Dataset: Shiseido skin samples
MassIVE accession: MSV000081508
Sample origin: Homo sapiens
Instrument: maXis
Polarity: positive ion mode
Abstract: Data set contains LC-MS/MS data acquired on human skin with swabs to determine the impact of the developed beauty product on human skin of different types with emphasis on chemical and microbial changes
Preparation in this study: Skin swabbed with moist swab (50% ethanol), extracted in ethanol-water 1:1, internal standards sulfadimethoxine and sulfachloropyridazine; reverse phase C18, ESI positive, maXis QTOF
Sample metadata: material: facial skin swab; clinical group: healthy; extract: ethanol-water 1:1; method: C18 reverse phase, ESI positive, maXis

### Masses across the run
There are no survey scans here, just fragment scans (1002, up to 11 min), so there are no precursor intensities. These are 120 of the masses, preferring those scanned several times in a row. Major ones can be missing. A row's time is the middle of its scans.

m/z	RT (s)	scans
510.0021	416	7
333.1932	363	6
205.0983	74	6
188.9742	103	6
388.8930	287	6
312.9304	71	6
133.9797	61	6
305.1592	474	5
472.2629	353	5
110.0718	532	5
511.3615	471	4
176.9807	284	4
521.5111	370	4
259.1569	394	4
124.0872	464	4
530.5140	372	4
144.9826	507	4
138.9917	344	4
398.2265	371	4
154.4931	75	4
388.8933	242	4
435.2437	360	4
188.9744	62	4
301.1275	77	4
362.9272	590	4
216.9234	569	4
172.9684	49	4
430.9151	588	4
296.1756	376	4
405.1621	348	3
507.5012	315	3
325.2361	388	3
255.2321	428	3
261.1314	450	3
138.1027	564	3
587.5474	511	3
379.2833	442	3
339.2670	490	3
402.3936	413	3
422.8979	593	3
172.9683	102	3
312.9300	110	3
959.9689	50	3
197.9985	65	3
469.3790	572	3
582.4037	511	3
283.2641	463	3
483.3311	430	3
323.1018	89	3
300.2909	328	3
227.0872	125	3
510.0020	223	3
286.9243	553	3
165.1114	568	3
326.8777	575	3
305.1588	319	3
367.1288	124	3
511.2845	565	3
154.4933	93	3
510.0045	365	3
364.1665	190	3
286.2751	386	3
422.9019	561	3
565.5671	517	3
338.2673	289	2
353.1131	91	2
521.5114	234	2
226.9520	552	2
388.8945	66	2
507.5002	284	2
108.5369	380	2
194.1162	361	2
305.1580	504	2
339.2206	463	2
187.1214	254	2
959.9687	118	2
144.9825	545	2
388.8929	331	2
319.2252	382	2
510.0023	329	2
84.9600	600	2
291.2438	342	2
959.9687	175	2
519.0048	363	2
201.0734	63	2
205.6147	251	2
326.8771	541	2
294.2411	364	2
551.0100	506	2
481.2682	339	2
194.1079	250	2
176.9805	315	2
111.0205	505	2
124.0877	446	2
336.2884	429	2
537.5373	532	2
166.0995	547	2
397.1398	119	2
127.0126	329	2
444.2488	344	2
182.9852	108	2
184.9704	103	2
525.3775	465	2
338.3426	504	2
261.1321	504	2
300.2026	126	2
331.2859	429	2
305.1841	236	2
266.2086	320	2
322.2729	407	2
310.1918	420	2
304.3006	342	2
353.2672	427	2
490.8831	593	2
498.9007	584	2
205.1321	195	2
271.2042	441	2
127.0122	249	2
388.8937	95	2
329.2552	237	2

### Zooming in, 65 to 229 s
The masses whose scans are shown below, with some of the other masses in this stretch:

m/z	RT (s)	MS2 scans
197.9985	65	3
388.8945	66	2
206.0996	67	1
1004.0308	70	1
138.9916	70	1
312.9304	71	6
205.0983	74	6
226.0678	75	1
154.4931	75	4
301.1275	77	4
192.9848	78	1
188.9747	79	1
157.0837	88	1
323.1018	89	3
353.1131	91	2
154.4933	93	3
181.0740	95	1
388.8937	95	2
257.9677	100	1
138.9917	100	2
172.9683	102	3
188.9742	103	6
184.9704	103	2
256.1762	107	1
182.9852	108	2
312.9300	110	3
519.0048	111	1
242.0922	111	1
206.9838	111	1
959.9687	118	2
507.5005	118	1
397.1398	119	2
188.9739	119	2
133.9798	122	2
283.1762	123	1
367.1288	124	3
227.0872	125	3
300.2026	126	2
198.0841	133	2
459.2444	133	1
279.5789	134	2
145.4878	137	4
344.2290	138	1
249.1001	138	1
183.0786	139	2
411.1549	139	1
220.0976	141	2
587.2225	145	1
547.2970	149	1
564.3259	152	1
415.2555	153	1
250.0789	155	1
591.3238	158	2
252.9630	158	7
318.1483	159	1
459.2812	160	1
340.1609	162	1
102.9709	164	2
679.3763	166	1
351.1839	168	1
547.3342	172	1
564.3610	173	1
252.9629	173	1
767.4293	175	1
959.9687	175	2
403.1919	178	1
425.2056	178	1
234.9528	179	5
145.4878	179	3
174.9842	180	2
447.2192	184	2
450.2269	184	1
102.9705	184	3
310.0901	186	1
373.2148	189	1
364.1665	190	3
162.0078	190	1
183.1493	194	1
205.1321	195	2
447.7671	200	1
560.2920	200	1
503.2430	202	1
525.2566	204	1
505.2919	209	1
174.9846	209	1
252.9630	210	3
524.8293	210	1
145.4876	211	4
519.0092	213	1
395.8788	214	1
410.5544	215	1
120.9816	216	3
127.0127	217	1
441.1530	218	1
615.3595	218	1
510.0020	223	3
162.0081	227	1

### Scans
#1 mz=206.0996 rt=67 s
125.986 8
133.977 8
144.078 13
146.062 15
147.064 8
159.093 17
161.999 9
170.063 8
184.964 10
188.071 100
Tentatively Tryptophan, NC(Cc1c[nH]c2ccccc12)C(=O)O (C11H12N2O2, [M+H]+). What was isolated is the M+1 isotope of that ion.

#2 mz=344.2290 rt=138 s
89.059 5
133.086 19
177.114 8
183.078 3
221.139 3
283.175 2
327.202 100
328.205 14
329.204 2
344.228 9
C14H30O8, seen as [M+NH4]+; assigned to heptaethylene glycol, OCCOCCOCCOCCOCCOCCOCCO.
Ranked candidates for C14H30O8 [M+NH4]+: heptaethylene glycol, OCCOCCOCCOCCOCCOCCOCCO, p=0.97; something else, p=0.03
Peak assignments: 344.228: C14H34NO8+ precursor; 327.202: C14H31O8+ (NH3 lost); 177.114: C8H17O4+ from *CCOCCOCCOCCO; 133.086: C6H13O3+ from *CCOCCOCCO; 89.059: C4H9O2+ from *CCOCCO

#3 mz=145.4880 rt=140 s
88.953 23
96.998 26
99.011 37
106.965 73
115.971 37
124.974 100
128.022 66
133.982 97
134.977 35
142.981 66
Likely inorganic or metal-containing ion. A better scan would help confirm this.

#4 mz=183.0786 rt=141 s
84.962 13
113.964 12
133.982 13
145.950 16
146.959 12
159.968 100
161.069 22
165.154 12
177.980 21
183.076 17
Likely inorganic or metal-containing ion. A better scan would help confirm this.

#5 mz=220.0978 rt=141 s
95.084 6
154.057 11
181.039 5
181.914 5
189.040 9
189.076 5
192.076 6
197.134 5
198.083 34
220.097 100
Best ion formula, uncertain: C12H14NO3+. A better scan would help confirm this.

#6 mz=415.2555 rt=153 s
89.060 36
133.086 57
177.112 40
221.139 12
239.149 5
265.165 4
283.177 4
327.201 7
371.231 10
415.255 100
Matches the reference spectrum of Nonaethylene glycol. Formula C18H38O10, ion [M+H]+, structure OCCOCCOCCOCCOCCOCCOCCOCCOCCO.
Peak assignments: 415.255: C18H39O10+ precursor; 371.231: C16H35O9+ (C2H4O lost); 327.201: C14H31O8+ from *OCCOCCOCCOCCOCCOCCOCCO; 283.177: C12H27O7+ from *OCCOCCOCCOCCOCCOCCO; 265.165: C12H25O6+ from *CCOCCOCCOCCOCCOCCO; 239.149: C10H23O6+ from *OCCOCCOCCOCCOCCO; 221.139: C10H21O5+ from *CCOCCOCCOCCOCCO; 177.112: C8H17O4+ from *CCOCCOCCOCCO; 133.086: C6H13O3+ from *CCOCCOCCO; 89.060: C4H9O2+ from *CCOCCO

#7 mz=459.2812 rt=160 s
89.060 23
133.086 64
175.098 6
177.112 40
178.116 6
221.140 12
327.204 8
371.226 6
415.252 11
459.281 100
[M+H]+ of decaethylene glycol (C20H42O11); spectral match. OCCOCCOCCOCCOCCOCCOCCOCCOCCOCCO.
Peak assignments: 459.281: C20H43O11+ precursor; 415.252: C18H39O10+ (C2H4O lost); 371.226: C16H35O9+ from *OCCOCCOCCOCCOCCOCCOCCOCCO; 327.204: C14H31O8+ from *OCCOCCOCCOCCOCCOCCOCCO; 221.140: C10H21O5+ from *CCOCCOCCOCCOCCO; 177.112: C8H17O4+ from *CCOCCOCCOCCO; 175.098: C8H15O4+; 133.086: C6H13O3+ from *CCOCCOCCO; 89.060: C4H9O2+ from *CCOCCO

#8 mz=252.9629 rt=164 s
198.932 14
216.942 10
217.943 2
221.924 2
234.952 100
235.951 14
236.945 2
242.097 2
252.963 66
Likely inorganic or metal-containing ion.

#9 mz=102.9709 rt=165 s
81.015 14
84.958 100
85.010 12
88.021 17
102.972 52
Likely inorganic or metal-containing ion. A better scan would help confirm this.

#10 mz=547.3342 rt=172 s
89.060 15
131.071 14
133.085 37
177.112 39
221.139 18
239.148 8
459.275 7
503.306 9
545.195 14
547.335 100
Composition C24H51O13+; not identified further.
Peak assignments: 547.335: C24H51O13+ precursor; 503.306: C22H47O12+ (C2H4O lost); 459.275: C20H43O11+ (C4H8O2 lost); 239.148: C10H23O6+; 221.139: C10H21O5+; 177.112: C8H17O4+; 133.085: C6H13O3+; 131.071: C6H11O3+; 89.060: C4H9O2+

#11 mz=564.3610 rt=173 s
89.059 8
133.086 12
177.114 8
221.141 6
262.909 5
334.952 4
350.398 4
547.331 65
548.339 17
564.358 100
C24H50O13, seen as [M+NH4]+; assigned to dodecaethylene glycol, OCCOCCOCCOCCOCCOCCOCCOCCOCCOCCOCCOCCO. A better scan would help confirm this.
Ranked candidates for C24H50O13 [M+NH4]+: dodecaethylene glycol, OCCOCCOCCOCCOCCOCCOCCOCCOCCOCCOCCOCCO, p=0.91; something else, p=0.09
Peak assignments: 564.358: C24H54NO13+ precursor; 547.331: C24H51O13+ (NH3 lost); 177.114: C8H17O4+ from *CCOCCOCCOCCO; 133.086: C6H13O3+ from *CCOCCOCCO; 89.059: C4H9O2+ from *CCOCCO

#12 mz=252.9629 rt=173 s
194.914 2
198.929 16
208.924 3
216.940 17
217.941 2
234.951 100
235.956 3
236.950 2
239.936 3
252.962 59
Likely inorganic or metal-containing ion.

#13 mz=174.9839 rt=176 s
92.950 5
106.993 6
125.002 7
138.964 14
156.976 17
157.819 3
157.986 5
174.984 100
Likely inorganic or metal-containing ion. A better scan would help confirm this.

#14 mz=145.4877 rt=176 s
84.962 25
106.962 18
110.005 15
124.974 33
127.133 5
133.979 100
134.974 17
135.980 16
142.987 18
Likely inorganic or metal-containing ion.

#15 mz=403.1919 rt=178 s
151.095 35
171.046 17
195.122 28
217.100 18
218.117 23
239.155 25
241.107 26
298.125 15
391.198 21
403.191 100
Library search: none. Formula: undetermined.

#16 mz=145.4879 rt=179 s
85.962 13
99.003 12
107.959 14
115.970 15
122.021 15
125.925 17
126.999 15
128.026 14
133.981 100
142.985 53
Likely inorganic or metal-containing ion. A better scan would help confirm this.

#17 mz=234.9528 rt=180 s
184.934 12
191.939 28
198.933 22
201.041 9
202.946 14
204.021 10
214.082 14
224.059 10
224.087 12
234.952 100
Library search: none. Formula: undetermined. Neutral losses: 2 H2O to 198.933.

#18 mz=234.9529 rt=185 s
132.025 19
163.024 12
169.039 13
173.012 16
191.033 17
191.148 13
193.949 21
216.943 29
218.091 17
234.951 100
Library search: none. Formula: undetermined. Neutral losses: H2O to 216.943.

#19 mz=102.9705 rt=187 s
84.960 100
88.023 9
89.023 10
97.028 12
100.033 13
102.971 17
Likely inorganic or metal-containing ion. A better scan would help confirm this.

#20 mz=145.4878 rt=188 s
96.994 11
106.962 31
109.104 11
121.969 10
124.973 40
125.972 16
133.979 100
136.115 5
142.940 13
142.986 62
Likely inorganic or metal-containing ion.

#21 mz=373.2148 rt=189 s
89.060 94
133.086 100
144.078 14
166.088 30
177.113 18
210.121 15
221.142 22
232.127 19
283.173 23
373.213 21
Probably not a sample metabolite as such: magnesium adduct ion, MgC11H33N4O8+.

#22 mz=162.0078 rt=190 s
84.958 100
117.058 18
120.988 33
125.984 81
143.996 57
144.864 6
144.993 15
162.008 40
Likely inorganic or metal-containing ion.

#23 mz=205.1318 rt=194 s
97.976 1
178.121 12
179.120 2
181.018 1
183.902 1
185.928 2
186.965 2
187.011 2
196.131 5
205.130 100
Composition C10H18N2NaO+; not identified further. A better scan would help confirm this.

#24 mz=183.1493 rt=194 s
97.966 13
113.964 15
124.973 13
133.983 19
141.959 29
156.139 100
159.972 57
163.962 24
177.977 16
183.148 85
Composition C10H19N2O+; not identified further. A better scan would help confirm this. Much of the strong signal is not assigned to this ion.

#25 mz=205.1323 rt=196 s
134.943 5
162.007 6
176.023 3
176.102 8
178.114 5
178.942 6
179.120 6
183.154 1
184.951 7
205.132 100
Best ion formula, uncertain: C10H18N2NaO+. A better scan would help confirm this.

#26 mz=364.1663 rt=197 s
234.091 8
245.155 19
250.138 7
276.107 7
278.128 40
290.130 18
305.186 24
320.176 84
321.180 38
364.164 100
C21H21N3O3, seen as [M+H]+; assigned to Ozenoxacin, CNc1ncc(-c2ccc3c(=O)c(C(=O)O)cn(C4CC4)c3c2C)cc1C.
Ranked candidates for C21H21N3O3 [M+H]+: Ozenoxacin, CNc1ncc(-c2ccc3c(=O)c(C(=O)O)cn(C4CC4)c3c2C)cc1C, p=1.00; something else, p=0.00
Peak assignments: 364.164: C21H22N3O3+ precursor; 320.176: C20H22N3O+ (CO2 lost); 290.130: C18H16N3O+ (C3H6O2 lost); 278.128: C17H16N3O+ (C4H6O2 lost); 234.091: C16H12NO+ (C5H10N2O2 lost)

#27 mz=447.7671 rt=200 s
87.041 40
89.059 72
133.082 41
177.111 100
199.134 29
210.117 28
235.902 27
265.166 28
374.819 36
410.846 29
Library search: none. Formula: undetermined.

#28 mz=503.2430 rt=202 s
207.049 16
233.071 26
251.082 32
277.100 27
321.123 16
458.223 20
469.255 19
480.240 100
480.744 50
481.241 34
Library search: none. Formula: undetermined. Neutral losses: H2S to 469.255, CH3NO to 458.223.

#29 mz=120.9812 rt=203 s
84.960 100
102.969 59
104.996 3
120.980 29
Likely inorganic or metal-containing ion. A better scan would help confirm this.

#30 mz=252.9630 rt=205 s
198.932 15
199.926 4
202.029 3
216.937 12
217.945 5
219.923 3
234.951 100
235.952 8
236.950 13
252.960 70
Likely inorganic or metal-containing ion.

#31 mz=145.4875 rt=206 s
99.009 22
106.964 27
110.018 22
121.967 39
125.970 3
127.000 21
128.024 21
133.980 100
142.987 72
Likely inorganic or metal-containing ion.

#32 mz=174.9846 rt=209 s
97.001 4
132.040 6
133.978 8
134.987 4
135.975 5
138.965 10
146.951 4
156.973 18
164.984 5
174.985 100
Likely inorganic or metal-containing ion. A better scan would help confirm this.

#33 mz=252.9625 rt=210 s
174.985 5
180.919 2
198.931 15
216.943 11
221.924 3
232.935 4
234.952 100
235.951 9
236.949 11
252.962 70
Likely inorganic or metal-containing ion.

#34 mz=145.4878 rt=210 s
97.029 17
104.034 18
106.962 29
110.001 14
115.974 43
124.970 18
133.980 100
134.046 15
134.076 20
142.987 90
Likely inorganic or metal-containing ion.

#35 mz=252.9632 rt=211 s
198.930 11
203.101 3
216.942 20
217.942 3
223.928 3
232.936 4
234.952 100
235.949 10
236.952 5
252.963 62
Likely inorganic or metal-containing ion.

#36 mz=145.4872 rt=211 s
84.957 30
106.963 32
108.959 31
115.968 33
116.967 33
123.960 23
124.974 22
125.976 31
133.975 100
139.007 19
Likely inorganic or metal-containing ion. A better scan would help confirm this.

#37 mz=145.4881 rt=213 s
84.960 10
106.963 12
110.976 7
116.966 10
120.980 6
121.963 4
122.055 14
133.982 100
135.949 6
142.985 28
Likely inorganic or metal-containing ion. A better scan would help confirm this.

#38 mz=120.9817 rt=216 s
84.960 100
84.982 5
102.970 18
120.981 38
Likely inorganic or metal-containing ion. A better scan would help confirm this.

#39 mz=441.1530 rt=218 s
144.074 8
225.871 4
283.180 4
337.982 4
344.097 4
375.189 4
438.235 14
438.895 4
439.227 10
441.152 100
Composition C22H26NaO8+; not identified further. Another ion of the same compound would help confirm this.

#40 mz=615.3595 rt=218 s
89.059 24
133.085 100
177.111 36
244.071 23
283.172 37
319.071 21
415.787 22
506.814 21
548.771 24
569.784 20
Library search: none. Formula: undetermined.

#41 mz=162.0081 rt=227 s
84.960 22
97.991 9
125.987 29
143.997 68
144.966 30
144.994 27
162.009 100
Likely metal adduct ion.

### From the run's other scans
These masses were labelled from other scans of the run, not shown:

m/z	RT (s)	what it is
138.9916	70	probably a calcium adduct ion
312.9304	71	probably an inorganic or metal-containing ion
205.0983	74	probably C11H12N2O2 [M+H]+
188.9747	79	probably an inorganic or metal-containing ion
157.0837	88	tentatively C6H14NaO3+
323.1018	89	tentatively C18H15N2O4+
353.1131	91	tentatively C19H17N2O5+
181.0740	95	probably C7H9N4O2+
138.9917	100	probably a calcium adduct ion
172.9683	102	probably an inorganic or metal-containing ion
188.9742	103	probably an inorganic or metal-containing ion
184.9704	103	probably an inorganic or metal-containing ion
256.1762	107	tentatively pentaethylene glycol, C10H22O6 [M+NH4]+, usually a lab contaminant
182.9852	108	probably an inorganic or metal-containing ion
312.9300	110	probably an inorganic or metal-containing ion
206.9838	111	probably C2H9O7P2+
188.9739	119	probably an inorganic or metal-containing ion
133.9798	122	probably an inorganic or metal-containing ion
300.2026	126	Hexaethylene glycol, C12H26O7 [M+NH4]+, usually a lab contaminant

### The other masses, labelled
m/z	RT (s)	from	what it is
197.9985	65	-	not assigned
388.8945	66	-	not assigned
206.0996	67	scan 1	perhaps an isotope peak of C11H13N2O2+
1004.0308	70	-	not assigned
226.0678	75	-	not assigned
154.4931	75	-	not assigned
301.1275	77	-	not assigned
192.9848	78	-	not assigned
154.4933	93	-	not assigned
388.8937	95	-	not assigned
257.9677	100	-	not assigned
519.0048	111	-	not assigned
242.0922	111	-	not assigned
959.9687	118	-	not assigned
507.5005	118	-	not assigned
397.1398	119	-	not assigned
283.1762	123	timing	probably [M+H]+ of the molecule that gives 300.2026 (Hexaethylene glycol), usually a lab contaminant
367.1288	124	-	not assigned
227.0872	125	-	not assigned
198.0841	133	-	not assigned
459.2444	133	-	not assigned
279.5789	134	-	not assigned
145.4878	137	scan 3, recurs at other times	probably an inorganic or metal-containing ion (perhaps background, or a peak's tail)
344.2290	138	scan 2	heptaethylene glycol, C14H30O8 [M+NH4]+, usually a lab contaminant
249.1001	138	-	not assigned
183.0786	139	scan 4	probably an inorganic or metal-containing ion
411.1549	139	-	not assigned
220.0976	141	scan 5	tentatively C12H14NO3+
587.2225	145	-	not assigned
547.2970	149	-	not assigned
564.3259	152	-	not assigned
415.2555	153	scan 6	putatively Nonaethylene glycol, C18H38O10 [M+H]+, usually a lab contaminant
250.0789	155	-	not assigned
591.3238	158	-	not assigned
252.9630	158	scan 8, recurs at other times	probably an inorganic or metal-containing ion (perhaps background, or a peak's tail)
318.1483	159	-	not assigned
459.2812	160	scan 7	putatively decaethylene glycol, C20H42O11 [M+H]+, usually a lab contaminant
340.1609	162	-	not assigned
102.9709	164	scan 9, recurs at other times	probably an inorganic or metal-containing ion (perhaps background, or a peak's tail)
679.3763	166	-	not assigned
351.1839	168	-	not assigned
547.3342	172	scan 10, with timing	probably [M+H]+ of the molecule that gives 564.3610 (likely dodecaethylene glycol), usually a lab contaminant
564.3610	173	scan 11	likely dodecaethylene glycol, C24H50O13 [M+NH4]+, usually a lab contaminant
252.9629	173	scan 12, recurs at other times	probably an inorganic or metal-containing ion (perhaps background, or a peak's tail)
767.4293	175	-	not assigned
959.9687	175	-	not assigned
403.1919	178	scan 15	not assigned
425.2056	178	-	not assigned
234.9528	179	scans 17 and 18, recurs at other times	not assigned (perhaps background, or a peak's tail)
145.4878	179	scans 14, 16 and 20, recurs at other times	probably an inorganic or metal-containing ion (perhaps background, or a peak's tail)
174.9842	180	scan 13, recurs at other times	probably an inorganic or metal-containing ion (perhaps background, or a peak's tail)
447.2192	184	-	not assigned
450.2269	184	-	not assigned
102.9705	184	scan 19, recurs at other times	probably an inorganic or metal-containing ion (perhaps background, or a peak's tail)
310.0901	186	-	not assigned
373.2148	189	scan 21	probably a magnesium adduct ion
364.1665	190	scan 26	Ozenoxacin, C21H21N3O3 [M+H]+
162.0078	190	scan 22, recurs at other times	probably an inorganic or metal-containing ion (perhaps background, or a peak's tail)
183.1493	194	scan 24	probably C10H19N2O+ (the spectrum may be mixed)
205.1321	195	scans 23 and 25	probably C10H18N2NaO+
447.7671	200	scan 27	not assigned
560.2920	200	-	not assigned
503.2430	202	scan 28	not assigned
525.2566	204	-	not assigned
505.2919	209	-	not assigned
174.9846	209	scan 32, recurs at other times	probably an inorganic or metal-containing ion (perhaps background, or a peak's tail)
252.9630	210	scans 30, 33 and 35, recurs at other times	probably an inorganic or metal-containing ion (perhaps background, or a peak's tail)
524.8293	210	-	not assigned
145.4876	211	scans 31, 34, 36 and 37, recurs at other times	probably an inorganic or metal-containing ion (perhaps background, or a peak's tail)
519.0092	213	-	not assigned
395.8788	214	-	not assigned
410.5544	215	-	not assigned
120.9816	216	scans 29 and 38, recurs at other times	probably an inorganic or metal-containing ion (perhaps background, or a peak's tail)
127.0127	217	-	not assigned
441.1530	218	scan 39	probably C22H26NaO8+
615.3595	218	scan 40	not assigned
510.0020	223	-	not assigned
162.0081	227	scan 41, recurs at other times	probably a metal adduct ion (perhaps background, or a peak's tail)

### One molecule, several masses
- At 126 s, 2 masses probably come from one molecule, Hexaethylene glycol (C12H26O7), usually a lab contaminant: 300.2026 [M+NH4]+ and 283.1762 [M+H]+.
- At 173 s, 2 masses probably come from one molecule, likely dodecaethylene glycol (C24H50O13), usually a lab contaminant: 564.3610 [M+NH4]+ and 547.3342 [M+H]+.